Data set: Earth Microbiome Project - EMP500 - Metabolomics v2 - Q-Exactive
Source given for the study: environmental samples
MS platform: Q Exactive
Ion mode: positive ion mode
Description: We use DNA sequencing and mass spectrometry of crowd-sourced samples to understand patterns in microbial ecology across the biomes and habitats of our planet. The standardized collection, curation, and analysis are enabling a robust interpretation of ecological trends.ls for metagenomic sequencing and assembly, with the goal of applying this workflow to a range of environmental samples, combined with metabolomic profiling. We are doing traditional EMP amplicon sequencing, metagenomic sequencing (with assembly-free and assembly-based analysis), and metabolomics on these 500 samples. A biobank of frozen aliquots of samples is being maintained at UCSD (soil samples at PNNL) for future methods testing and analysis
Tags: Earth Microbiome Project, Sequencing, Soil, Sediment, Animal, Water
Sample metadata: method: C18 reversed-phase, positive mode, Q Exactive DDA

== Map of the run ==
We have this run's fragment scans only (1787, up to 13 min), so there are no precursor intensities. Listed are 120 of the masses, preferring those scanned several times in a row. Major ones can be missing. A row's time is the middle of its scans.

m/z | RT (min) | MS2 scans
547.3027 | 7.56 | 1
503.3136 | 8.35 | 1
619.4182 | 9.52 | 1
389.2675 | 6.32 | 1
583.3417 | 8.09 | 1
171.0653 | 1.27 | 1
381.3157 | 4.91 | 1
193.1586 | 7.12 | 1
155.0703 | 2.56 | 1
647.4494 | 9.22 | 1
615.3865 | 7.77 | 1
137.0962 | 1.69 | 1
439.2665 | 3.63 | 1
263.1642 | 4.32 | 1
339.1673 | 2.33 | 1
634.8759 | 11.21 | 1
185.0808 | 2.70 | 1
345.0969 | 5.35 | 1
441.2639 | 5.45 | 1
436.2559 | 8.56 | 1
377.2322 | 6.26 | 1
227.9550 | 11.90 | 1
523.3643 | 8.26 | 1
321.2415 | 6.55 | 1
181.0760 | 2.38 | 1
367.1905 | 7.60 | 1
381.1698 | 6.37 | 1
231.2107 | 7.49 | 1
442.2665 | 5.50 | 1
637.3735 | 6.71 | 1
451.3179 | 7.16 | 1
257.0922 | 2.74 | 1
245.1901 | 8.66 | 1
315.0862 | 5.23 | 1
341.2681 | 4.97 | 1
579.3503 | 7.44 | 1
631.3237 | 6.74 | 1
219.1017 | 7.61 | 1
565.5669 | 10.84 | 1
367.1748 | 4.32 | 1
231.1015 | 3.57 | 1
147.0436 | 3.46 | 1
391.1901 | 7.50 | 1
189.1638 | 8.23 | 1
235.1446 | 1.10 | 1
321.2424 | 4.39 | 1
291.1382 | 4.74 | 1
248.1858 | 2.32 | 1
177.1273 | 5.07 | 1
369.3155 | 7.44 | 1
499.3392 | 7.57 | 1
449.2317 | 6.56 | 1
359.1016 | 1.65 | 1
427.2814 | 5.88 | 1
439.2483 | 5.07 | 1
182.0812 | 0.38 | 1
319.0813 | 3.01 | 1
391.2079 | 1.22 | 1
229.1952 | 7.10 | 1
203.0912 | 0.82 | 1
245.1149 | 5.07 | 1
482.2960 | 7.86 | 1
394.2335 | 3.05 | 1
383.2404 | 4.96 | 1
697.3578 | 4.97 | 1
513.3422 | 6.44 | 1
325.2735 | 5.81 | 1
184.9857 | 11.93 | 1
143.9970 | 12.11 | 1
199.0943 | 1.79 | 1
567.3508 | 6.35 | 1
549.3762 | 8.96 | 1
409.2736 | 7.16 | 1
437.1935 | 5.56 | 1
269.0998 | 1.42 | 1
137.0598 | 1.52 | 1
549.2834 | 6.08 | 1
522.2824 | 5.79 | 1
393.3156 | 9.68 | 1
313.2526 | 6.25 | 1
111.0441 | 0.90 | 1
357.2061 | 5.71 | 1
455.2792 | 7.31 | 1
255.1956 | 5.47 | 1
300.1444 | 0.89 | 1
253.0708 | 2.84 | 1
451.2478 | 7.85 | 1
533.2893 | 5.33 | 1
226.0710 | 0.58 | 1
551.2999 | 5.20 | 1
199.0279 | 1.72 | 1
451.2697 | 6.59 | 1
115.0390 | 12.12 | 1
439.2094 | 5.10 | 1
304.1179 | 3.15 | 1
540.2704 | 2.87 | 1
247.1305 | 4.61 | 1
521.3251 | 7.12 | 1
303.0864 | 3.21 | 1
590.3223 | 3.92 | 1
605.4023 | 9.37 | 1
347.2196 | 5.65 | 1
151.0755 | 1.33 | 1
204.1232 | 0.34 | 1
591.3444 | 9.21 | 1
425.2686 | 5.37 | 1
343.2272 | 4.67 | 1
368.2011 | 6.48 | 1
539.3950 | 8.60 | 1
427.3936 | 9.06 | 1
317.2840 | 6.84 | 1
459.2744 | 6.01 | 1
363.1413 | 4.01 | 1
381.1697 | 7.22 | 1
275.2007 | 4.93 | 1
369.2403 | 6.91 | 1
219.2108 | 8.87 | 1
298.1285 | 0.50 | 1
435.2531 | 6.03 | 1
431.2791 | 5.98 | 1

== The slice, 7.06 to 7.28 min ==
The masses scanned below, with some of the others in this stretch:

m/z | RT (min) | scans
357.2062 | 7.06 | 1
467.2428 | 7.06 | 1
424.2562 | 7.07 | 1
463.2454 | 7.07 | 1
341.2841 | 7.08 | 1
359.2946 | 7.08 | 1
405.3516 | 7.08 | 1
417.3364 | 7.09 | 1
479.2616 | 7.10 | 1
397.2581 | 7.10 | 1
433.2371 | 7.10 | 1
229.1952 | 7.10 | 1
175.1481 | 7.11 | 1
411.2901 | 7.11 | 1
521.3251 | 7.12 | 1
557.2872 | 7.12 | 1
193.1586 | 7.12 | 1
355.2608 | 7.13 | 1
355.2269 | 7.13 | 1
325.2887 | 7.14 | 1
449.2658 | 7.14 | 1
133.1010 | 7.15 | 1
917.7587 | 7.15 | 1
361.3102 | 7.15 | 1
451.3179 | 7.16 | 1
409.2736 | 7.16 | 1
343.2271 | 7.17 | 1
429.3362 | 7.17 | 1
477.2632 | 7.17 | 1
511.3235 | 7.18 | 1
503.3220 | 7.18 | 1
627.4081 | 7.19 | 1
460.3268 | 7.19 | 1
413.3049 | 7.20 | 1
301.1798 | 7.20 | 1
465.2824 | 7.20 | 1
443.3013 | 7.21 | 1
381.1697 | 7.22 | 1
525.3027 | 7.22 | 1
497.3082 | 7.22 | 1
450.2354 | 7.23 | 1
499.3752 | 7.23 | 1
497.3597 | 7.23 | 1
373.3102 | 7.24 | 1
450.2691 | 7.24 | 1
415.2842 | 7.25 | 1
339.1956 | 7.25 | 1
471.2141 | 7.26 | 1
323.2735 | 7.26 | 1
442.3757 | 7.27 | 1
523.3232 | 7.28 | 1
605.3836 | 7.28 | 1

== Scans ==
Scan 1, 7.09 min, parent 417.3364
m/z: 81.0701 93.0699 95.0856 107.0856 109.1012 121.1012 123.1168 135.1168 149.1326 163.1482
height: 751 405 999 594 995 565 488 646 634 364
Level 3: related to the [M+H-H2O]+ ion of 24(S)-hydroxycholesterol, CC(C)C(O)CCC(C)C1CCC2C3CC=C4CC(O)CCC4(C)C3CCC12C, with +O2 (+31.9898 Da). That gives C27H45O3+. Most simply two more oxygens, position undetermined. The scaffold is a hypothesis.
Annotated peaks: 81.0701 = C6H9+; 93.0699 = C7H9+; 95.0856 = C7H11+; 107.0856 = C8H11+; 109.1012 = C8H13+; 123.1168 = C9H15+; 149.1326 = C11H17+; 163.1482 = C12H19+

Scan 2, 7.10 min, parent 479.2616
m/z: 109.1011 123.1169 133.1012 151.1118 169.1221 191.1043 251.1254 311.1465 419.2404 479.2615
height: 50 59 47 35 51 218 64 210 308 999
C24H40NaO8+; most likely C24H40O8 as [M+Na]+. No structure assigned. (p = 0.99).
Annotated peaks: 109.1011 = C8H13+; 123.1169 = C9H15+; 151.1118 = C10H15O+; 169.1221 = C10H17O2+; 191.1043 = C10H16NaO2+; 251.1254 = C12H20NaO4+; 311.1465 = C14H24NaO6+; 419.2404 = C22H36NaO6+; 479.2615 = C24H40NaO8+ precursor

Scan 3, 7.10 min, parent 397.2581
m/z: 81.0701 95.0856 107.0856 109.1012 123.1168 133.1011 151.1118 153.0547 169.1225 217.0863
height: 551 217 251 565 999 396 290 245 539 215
The ion is C22H37O6+. (p = 0.98).
Annotated peaks: 81.0701 = C6H9+; 95.0856 = C7H11+; 107.0856 = C8H11+; 109.1012 = C8H13+; 123.1168 = C9H15+; 151.1118 = C10H15O+; 153.0547 = C8H9O3+; 169.1225 = C10H17O2+; 217.0863 = C13H13O3+

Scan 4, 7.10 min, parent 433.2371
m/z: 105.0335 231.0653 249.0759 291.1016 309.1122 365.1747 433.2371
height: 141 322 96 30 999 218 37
C28H33O4+; most likely C28H32O4 as [M+H]+. No structure assigned. (p = 0.89). Class: Benzene and substituted derivatives.
Structure candidates for C28H32O4 [M+H]+, most likely first: C=C(C)C(CC=C(C)C)Cc1c(O)c2c(c(C(=O)c3ccccc3)c1O)OC(C)(C)C=C2 (in silico), p=4%; CC(C)=CCCC(C)=CCc1c(O)c2c(c(C(=O)c3ccccc3)c1O)OC(C)(C)C=C2 (in silico), p=4%; CC(C)=CCCC(C)=CCc1c(O)c(C(=O)c2ccccc2)c(O)c2c1OC(C)(C)C=C2 (in silico), p=3%; other, p=89%
Annotated peaks: 105.0335 = C7H5O+; 231.0653 = C13H11O4+; 309.1122 = C19H17O4+; 365.1747 = C23H25O4+; 433.2371 = C28H33O4+ precursor

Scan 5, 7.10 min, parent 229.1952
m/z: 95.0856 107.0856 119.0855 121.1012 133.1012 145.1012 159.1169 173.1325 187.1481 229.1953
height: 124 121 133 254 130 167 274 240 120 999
The ion is C17H25+. (p = 0.99).
Annotated peaks: 95.0856 = C7H11+; 107.0856 = C8H11+; 119.0855 = C9H11+; 145.1012 = C11H13+; 159.1169 = C12H15+; 173.1325 = C13H17+; 187.1481 = C14H19+; 229.1953 = C17H25+ precursor

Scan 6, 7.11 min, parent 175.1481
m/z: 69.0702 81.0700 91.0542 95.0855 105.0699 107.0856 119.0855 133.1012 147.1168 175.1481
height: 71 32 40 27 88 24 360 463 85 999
The ion is C13H19+. (p = 1.00).
Structure candidates for C13H20O [M+H-H2O]+, most likely first: 2,5,5-trimethyl-1,3,6,7-tetrahydronaphthalen-2-ol, CC1(O)CC=C2C(=CCCC2(C)C)C1, p=12%; CC1=CC2=CC(O)CC(C)(C)C2CC1 (in silico), p=3%; other, p=85%
Annotated peaks: 69.0702 = C5H9+; 81.0700 = C6H9+; 91.0542 = C7H7+; 95.0855 = C7H11+; 105.0699 = C8H9+; 107.0856 = C8H11+; 119.0855 = C9H11+; 147.1168 = C11H15+; 175.1481 = C13H19+ precursor

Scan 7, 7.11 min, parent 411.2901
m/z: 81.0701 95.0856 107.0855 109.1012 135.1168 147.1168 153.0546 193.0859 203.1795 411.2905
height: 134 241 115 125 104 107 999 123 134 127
Best ion formula, uncertain: C27H39O3+. (p = 0.81).
Annotated peaks: 81.0701 = C6H9+; 95.0856 = C7H11+; 107.0855 = C8H11+; 109.1012 = C8H13+; 147.1168 = C11H15+; 153.0546 = C8H9O3+; 193.0859 = C11H13O3+; 203.1795 = C15H23+; 411.2905 = C27H39O3+ precursor

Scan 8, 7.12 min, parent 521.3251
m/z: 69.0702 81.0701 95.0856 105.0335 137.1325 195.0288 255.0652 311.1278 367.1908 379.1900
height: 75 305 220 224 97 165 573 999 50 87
Best ion formula, uncertain: C33H45O5+. (p = 0.59).
Annotated peaks: 69.0702 = C5H9+; 81.0701 = C6H9+; 95.0856 = C7H11+; 105.0335 = C7H5O+; 137.1325 = C10H17+; 195.0288 = C9H7O5+; 255.0652 = C15H11O4+; 311.1278 = C19H19O4+; 367.1908 = C23H27O4+; 379.1900 = C24H27O4+

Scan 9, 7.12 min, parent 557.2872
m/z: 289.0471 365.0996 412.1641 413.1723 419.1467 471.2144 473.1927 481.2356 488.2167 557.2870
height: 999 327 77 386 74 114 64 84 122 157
Ranked ion formulas (unconfirmed): C28H46O9P+ 0.74; C33H42NaO6+ 0.18. The first would be C28H45O9P as [M+H]+. Assuming C28H46O9P+: assigned ions: 481.2356 C25H38O7P+, 473.1927 C22H34O9P+, 471.2144 C23H36O8P+, 419.1467 C18H28O9P+, 413.1723 C20H30O7P+, 365.0996 C14H22O9P+, 289.0471 C11H14O7P+.

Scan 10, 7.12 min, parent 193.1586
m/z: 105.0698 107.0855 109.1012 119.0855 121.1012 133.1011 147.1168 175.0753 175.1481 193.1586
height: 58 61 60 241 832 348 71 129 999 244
The ion is C13H21O+. (p = 1.00).
Annotated peaks: 105.0698 = C8H9+; 107.0855 = C8H11+; 109.1012 = C8H13+; 119.0855 = C9H11+; 147.1168 = C11H15+; 175.1481 = C13H19+; 193.1586 = C13H21O+ precursor

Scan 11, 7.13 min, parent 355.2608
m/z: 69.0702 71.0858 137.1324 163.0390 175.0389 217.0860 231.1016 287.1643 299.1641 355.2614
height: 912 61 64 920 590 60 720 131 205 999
By mass alone: 137.1324 C10H17+, 71.0858 C5H11+, 69.0702 C5H9+.

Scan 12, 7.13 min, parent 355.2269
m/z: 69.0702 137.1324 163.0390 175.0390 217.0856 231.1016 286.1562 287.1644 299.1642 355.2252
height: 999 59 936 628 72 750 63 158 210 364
The ion is C23H31O3+. (p = 0.98).
Annotated peaks: 69.0702 = C5H9+; 137.1324 = C10H17+; 163.0390 = C9H7O3+; 175.0390 = C10H7O3+; 217.0856 = C13H13O3+; 231.1016 = C14H15O3+; 287.1644 = C18H23O3+; 299.1642 = C19H23O3+; 355.2252 = C23H31O3+ precursor

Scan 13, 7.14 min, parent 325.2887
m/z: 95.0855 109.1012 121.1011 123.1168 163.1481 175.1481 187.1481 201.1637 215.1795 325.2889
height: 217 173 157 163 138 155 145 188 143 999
The ion is C24H37+. (p = 0.94).
Annotated peaks: 95.0855 = C7H11+; 109.1012 = C8H13+; 123.1168 = C9H15+; 163.1481 = C12H19+; 175.1481 = C13H19+; 187.1481 = C14H19+; 201.1637 = C15H21+; 215.1795 = C16H23+; 325.2889 = C24H37+ precursor

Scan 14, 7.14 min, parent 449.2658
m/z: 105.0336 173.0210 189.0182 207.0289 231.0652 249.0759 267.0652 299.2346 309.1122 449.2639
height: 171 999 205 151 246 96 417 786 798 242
Best ion formula, uncertain: C27H38NaO4+. This scan alone may not settle the call. (p = 0.77).
Annotated peaks: 105.0336 = C7H5O+; 173.0210 = C8H6NaO3+; 231.0652 = C13H11O4+; 299.2346 = C19H32NaO+; 449.2639 = C27H38NaO4+ precursor

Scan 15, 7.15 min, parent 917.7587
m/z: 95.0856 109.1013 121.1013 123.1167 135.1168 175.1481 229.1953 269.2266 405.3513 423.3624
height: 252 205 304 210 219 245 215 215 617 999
The ion is C60H101O6+. (p = 0.98).
Structure candidates for C30H50O3 [2M+H]+, most likely first: Rubiarbonol B, CC(C)C1CC(O)C2C1(C)CCC1(C)C3C(=CCC21C)C1(C)CCC(O)C(C)(C)C1CC3O, p=8%; Lycoclavanol, CC12CCC3C(C)(CO)C(O)CCC3(C)C1CCC1C(=CCC3C(C)(C)C(O)CCC13C)C2, p=5%; other, p=87%
Annotated peaks: 95.0856 = C7H11+; 109.1013 = C8H13+; 123.1167 = C9H15+; 175.1481 = C13H19+; 229.1953 = C17H25+; 269.2266 = C20H29+; 405.3513 = C30H45+; 423.3624 = C30H47O+

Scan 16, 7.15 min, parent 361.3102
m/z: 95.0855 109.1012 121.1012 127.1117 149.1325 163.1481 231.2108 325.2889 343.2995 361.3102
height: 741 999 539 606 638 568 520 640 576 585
The ion is C24H41O2+. (p = 0.99).
Annotated peaks: 95.0855 = C7H11+; 109.1012 = C8H13+; 127.1117 = C8H15O+; 149.1325 = C11H17+; 163.1481 = C12H19+; 231.2108 = C17H27+; 325.2889 = C24H37+; 343.2995 = C24H39O+; 361.3102 = C24H41O2+ precursor

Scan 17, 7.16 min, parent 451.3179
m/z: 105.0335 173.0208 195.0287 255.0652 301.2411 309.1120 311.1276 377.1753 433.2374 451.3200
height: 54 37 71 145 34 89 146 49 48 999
The ion is C28H44NaO3+. Another ion of the same compound would help confirm this.

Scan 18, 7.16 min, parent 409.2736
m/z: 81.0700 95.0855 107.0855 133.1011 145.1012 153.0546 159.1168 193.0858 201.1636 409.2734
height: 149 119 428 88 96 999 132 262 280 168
The ion is C27H37O3+. (p = 1.00).
Annotated peaks: 81.0700 = C6H9+; 95.0855 = C7H11+; 107.0855 = C8H11+; 145.1012 = C11H13+; 153.0546 = C8H9O3+; 159.1168 = C12H15+; 193.0858 = C11H13O3+; 201.1636 = C15H21+; 409.2734 = C27H37O3+ precursor

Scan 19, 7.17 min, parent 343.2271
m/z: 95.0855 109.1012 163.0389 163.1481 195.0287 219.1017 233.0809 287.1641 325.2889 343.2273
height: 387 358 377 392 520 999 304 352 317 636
Best ion formula, uncertain: C22H31O3+. (p = 0.83).
Annotated peaks: 95.0855 = C7H11+; 109.1012 = C8H13+; 163.0389 = C9H7O3+; 163.1481 = C12H19+; 219.1017 = C13H15O3+; 287.1641 = C18H23O3+; 343.2273 = C22H31O3+ precursor

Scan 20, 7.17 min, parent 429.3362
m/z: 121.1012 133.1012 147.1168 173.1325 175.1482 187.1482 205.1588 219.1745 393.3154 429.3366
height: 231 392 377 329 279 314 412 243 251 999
The ion is C28H45O3+. (p = 0.99).
Annotated peaks: 147.1168 = C11H15+; 173.1325 = C13H17+; 175.1482 = C13H19+; 187.1482 = C14H19+; 205.1588 = C14H21O+; 219.1745 = C15H23O+; 393.3154 = C28H41O+; 429.3366 = C28H45O3+ precursor

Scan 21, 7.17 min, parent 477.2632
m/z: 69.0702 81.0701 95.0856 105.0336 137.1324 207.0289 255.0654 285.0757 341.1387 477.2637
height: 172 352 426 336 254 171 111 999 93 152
Best ion formula, uncertain: C30H37O5+. (p = 0.88).
Annotated peaks: 69.0702 = C5H9+; 81.0701 = C6H9+; 95.0856 = C7H11+; 105.0336 = C7H5O+; 137.1324 = C10H17+; 207.0289 = C10H7O5+; 255.0654 = C15H11O4+; 285.0757 = C16H13O5+; 341.1387 = C20H21O5+; 477.2637 = C30H37O5+ precursor

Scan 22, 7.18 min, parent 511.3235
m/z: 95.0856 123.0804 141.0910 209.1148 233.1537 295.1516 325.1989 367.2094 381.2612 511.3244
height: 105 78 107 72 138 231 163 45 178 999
C26H48NaO8+; most likely C26H48O8 as [M+Na]+. No structure assigned. This scan alone may not settle the call. (p = 0.70).
Annotated peaks: 95.0856 = C7H11+; 123.0804 = C8H11O+; 141.0910 = C8H13O2+; 209.1148 = C10H18NaO3+; 233.1537 = C15H21O2+; 295.1516 = C14H24NaO5+; 325.1989 = C16H30NaO5+; 367.2094 = C18H32NaO6+; 381.2612 = C20H38NaO5+; 511.3244 = C26H48NaO8+ precursor

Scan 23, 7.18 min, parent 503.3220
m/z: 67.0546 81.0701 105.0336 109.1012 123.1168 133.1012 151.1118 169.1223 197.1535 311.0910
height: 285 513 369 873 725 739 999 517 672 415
Best ion formula, uncertain: C26H47O9+. (p = 0.66).
Annotated peaks: 67.0546 = C5H7+; 81.0701 = C6H9+; 105.0336 = C7H5O+; 109.1012 = C8H13+; 123.1168 = C9H15+; 151.1118 = C10H15O+; 169.1223 = C10H17O2+; 197.1535 = C12H21O2+

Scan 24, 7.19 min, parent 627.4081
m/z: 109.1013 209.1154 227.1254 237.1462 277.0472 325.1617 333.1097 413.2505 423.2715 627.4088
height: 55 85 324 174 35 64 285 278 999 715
C32H60NaO10+; most likely C16H30O5 as [2M+Na]+. No structure assigned. Another ion of the same compound would help confirm this. (p = 0.72).
Annotated peaks: 109.1013 = C8H13+; 209.1154 = C10H18NaO3+; 227.1254 = C10H20NaO4+; 237.1462 = C12H22NaO3+; 325.1617 = C15H26NaO6+; 413.2505 = C20H38NaO7+; 423.2715 = C22H40NaO6+; 627.4088 = C32H60NaO10+ precursor

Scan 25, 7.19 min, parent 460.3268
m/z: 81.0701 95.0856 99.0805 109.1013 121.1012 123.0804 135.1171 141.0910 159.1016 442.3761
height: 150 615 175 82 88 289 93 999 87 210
C24H46NO7+; most likely C24H42O7 as [M+NH4]+. No structure assigned. (p = 0.90).
Annotated peaks: 81.0701 = C6H9+; 95.0856 = C7H11+; 99.0805 = C6H11O+; 109.1013 = C8H13+; 123.0804 = C8H11O+; 141.0910 = C8H13O2+; 159.1016 = C8H15O3+

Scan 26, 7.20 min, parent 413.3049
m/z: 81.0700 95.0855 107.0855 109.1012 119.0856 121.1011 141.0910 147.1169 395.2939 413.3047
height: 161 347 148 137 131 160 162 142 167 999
The ion is C27H41O3+. (p = 0.99).
Annotated peaks: 81.0700 = C6H9+; 95.0855 = C7H11+; 107.0855 = C8H11+; 109.1012 = C8H13+; 119.0856 = C9H11+; 141.0910 = C8H13O2+; 147.1169 = C11H15+; 395.2939 = C27H39O2+; 413.3047 = C27H41O3+ precursor

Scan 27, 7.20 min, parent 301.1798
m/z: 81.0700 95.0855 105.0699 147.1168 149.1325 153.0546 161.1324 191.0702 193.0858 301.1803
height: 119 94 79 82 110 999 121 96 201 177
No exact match. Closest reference: Boldenone, CC12C=CC(=O)C=C1CCC1C2CCC2(C)C(O)CCC12 ([M+H-H2O]+ 269.1900), shifted by +31.9898 (+O2). That gives C19H25O3+. Likely change: two more oxygens. The formula is firmer than the structure.
Annotated peaks: 81.0700 = C6H9+; 95.0855 = C7H11+; 105.0699 = C8H9+; 147.1168 = C11H15+; 149.1325 = C11H17+; 153.0546 = C8H9O3+; 161.1324 = C12H17+; 191.0702 = C11H11O3+; 193.0858 = C11H13O3+; 301.1803 = C19H25O3+ precursor

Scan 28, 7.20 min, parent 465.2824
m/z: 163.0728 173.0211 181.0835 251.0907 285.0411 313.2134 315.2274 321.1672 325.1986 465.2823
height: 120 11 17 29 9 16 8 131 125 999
Comes out with scan 25, and together they fit one molecule, C24H42O7, as [M+NH4]+ there and [M+Na]+ here. The ion is then C24H42NaO7+.
Annotated peaks: 163.0728 = C8H12NaO2+; 181.0835 = C8H14NaO3+; 251.0907 = C13H15O5+; 313.2134 = C19H30NaO2+; 321.1672 = C16H26NaO5+; 325.1986 = C16H30NaO5+; 465.2823 = C24H42NaO7+ precursor

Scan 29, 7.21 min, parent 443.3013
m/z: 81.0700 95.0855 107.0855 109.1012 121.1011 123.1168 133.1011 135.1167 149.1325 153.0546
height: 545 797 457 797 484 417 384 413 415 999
Comes out with scan 25, and the two masses fit one molecule, C24H42O7, as [M+NH4]+ there and [M+H]+ here. The ion is then C24H43O7+.
Annotated peaks: 81.0700 = C6H9+; 95.0855 = C7H11+; 107.0855 = C8H11+; 109.1012 = C8H13+; 123.1168 = C9H15+; 149.1325 = C11H17+; 153.0546 = C8H9O3+

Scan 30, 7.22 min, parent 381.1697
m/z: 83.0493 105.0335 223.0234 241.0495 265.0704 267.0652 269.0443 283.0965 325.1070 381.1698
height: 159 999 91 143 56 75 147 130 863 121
The ion is C23H25O5+. (p = 0.99). Class: Benzene and substituted derivatives.
Annotated peaks: 83.0493 = C5H7O+; 105.0335 = C7H5O+; 241.0495 = C14H9O4+; 267.0652 = C16H11O4+; 269.0443 = C15H9O5+; 283.0965 = C17H15O4+; 325.1070 = C19H17O5+; 381.1698 = C23H25O5+ precursor

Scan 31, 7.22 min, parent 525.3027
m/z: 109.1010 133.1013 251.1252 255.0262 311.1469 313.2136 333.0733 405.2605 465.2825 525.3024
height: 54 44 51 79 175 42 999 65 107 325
Best ion formula, uncertain: C26H46NaO9+. This scan alone may not settle the call. Much of the strong signal is not assigned to this ion.

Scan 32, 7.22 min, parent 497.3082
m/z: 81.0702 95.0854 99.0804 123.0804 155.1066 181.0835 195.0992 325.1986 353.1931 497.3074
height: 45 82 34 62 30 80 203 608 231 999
By mass alone: 123.0804 C8H11O+, 99.0804 C6H11O+, 95.0854 C7H11+, 81.0702 C6H9+. Ranked ion formulas (unconfirmed): C25H46NaO8+ 0.28.

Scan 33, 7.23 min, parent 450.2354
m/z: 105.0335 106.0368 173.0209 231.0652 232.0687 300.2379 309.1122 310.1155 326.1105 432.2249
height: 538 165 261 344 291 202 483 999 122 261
Best ion formula, uncertain: C28H33O5+. The selected precursor is its M+1 isotope peak.

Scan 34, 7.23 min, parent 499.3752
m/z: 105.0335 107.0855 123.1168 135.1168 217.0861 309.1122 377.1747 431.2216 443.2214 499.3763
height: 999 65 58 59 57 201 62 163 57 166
Best ion formula, uncertain: C27H51N2O6+. Another ion of the same compound would help confirm this. (p = 0.51).
Annotated peaks: 105.0335 = C7H5O+; 107.0855 = C8H11+; 123.1168 = C9H15+; 217.0861 = C13H13O3+; 499.3763 = C27H51N2O6+ precursor

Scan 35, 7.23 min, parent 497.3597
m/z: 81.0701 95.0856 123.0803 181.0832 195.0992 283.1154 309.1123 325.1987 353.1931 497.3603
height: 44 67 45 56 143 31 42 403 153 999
Best ion formula, uncertain: C30H50NaO4+. Another ion of the same compound would help confirm this.

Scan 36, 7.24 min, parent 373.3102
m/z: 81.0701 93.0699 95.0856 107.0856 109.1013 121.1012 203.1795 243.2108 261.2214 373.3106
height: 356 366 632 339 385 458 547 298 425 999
The ion is C25H41O2+. (p = 0.99). Class: Prenol lipids.
Annotated peaks: 81.0701 = C6H9+; 93.0699 = C7H9+; 95.0856 = C7H11+; 107.0856 = C8H11+; 109.1013 = C8H13+; 203.1795 = C15H23+; 243.2108 = C18H27+; 261.2214 = C18H29O+; 373.3106 = C25H41O2+ precursor

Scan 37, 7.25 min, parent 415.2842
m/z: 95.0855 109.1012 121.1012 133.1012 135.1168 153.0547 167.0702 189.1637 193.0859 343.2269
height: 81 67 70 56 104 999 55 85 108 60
The ion is C26H39O4+. (p = 0.99).
Annotated peaks: 95.0855 = C7H11+; 109.1012 = C8H13+; 153.0547 = C8H9O3+; 167.0702 = C9H11O3+; 189.1637 = C14H21+; 193.0859 = C11H13O3+; 343.2269 = C22H31O3+

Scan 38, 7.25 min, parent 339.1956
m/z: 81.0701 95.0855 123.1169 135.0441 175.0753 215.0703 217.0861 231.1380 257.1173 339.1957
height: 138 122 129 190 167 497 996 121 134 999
The ion is C22H27O3+. (p = 0.99).
Annotated peaks: 81.0701 = C6H9+; 95.0855 = C7H11+; 123.1169 = C9H15+; 135.0441 = C8H7O2+; 175.0753 = C11H11O2+; 215.0703 = C13H11O3+; 217.0861 = C13H13O3+; 231.1380 = C15H19O2+; 257.1173 = C16H17O3+; 339.1957 = C22H27O3+ precursor

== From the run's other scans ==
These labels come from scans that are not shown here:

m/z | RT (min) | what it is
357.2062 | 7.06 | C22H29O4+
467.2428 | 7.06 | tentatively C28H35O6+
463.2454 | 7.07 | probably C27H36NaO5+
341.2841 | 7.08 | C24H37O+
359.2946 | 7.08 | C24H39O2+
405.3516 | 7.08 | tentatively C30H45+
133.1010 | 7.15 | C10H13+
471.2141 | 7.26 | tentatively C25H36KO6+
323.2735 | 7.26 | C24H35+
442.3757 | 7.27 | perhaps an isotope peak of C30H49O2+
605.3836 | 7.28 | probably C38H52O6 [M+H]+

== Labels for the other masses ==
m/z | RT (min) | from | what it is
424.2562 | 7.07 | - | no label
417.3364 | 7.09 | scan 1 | C27H45O3+
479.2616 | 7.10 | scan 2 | probably C24H40O8 [M+Na]+
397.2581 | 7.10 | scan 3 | C22H37O6+
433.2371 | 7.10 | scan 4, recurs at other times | probably C28H32O4 [M+H]+ (perhaps background, or a peak's tail)
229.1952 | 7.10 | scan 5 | C17H25+
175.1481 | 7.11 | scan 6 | C13H19+
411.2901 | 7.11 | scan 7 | tentatively C27H39O3+
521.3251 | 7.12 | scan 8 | tentatively C33H45O5+
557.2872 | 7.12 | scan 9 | no label
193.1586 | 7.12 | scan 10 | C13H21O+
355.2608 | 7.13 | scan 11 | no label
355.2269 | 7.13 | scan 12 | C23H31O3+
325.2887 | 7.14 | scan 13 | C24H37+
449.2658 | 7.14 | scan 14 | tentatively C27H38NaO4+
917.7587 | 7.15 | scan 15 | C60H101O6+
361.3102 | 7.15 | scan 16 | C24H41O2+
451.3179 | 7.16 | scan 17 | probably C28H44NaO3+
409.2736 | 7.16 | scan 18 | C27H37O3+
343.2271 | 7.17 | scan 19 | tentatively C22H31O3+
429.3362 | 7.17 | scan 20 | C28H45O3+
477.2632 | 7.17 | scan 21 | tentatively C30H37O5+
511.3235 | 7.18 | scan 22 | probably C26H48O8 [M+Na]+
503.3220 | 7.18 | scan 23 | tentatively C26H47O9+
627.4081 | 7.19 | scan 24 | probably C16H30O5 [2M+Na]+
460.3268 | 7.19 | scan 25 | probably C24H42O7 [M+NH4]+
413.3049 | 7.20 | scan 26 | C27H41O3+
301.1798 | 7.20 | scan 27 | C19H25O3+
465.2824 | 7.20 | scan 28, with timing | probably [M+Na]+ of the molecule that gives 460.3268 (C24H42O7)
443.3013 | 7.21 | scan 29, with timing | probably [M+H]+ of the molecule that gives 460.3268 (C24H42O7)
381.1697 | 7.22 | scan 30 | C23H25O5+
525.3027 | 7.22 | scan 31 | tentatively C26H46NaO9+ (the spectrum may be mixed)
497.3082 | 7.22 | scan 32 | no label
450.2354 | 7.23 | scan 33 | perhaps an isotope peak of C28H33O5+
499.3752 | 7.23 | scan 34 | tentatively C27H51N2O6+
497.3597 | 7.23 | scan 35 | tentatively C30H50NaO4+
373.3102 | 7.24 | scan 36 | C25H41O2+
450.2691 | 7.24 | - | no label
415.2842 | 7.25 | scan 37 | C26H39O4+
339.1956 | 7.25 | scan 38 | C22H27O3+
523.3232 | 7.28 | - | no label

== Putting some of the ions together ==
- At 7.19 min, 3 masses probably come from one molecule, C24H42O7: 460.3268 [M+NH4]+, 443.3013 [M+H]+ and 465.2824 [M+Na]+.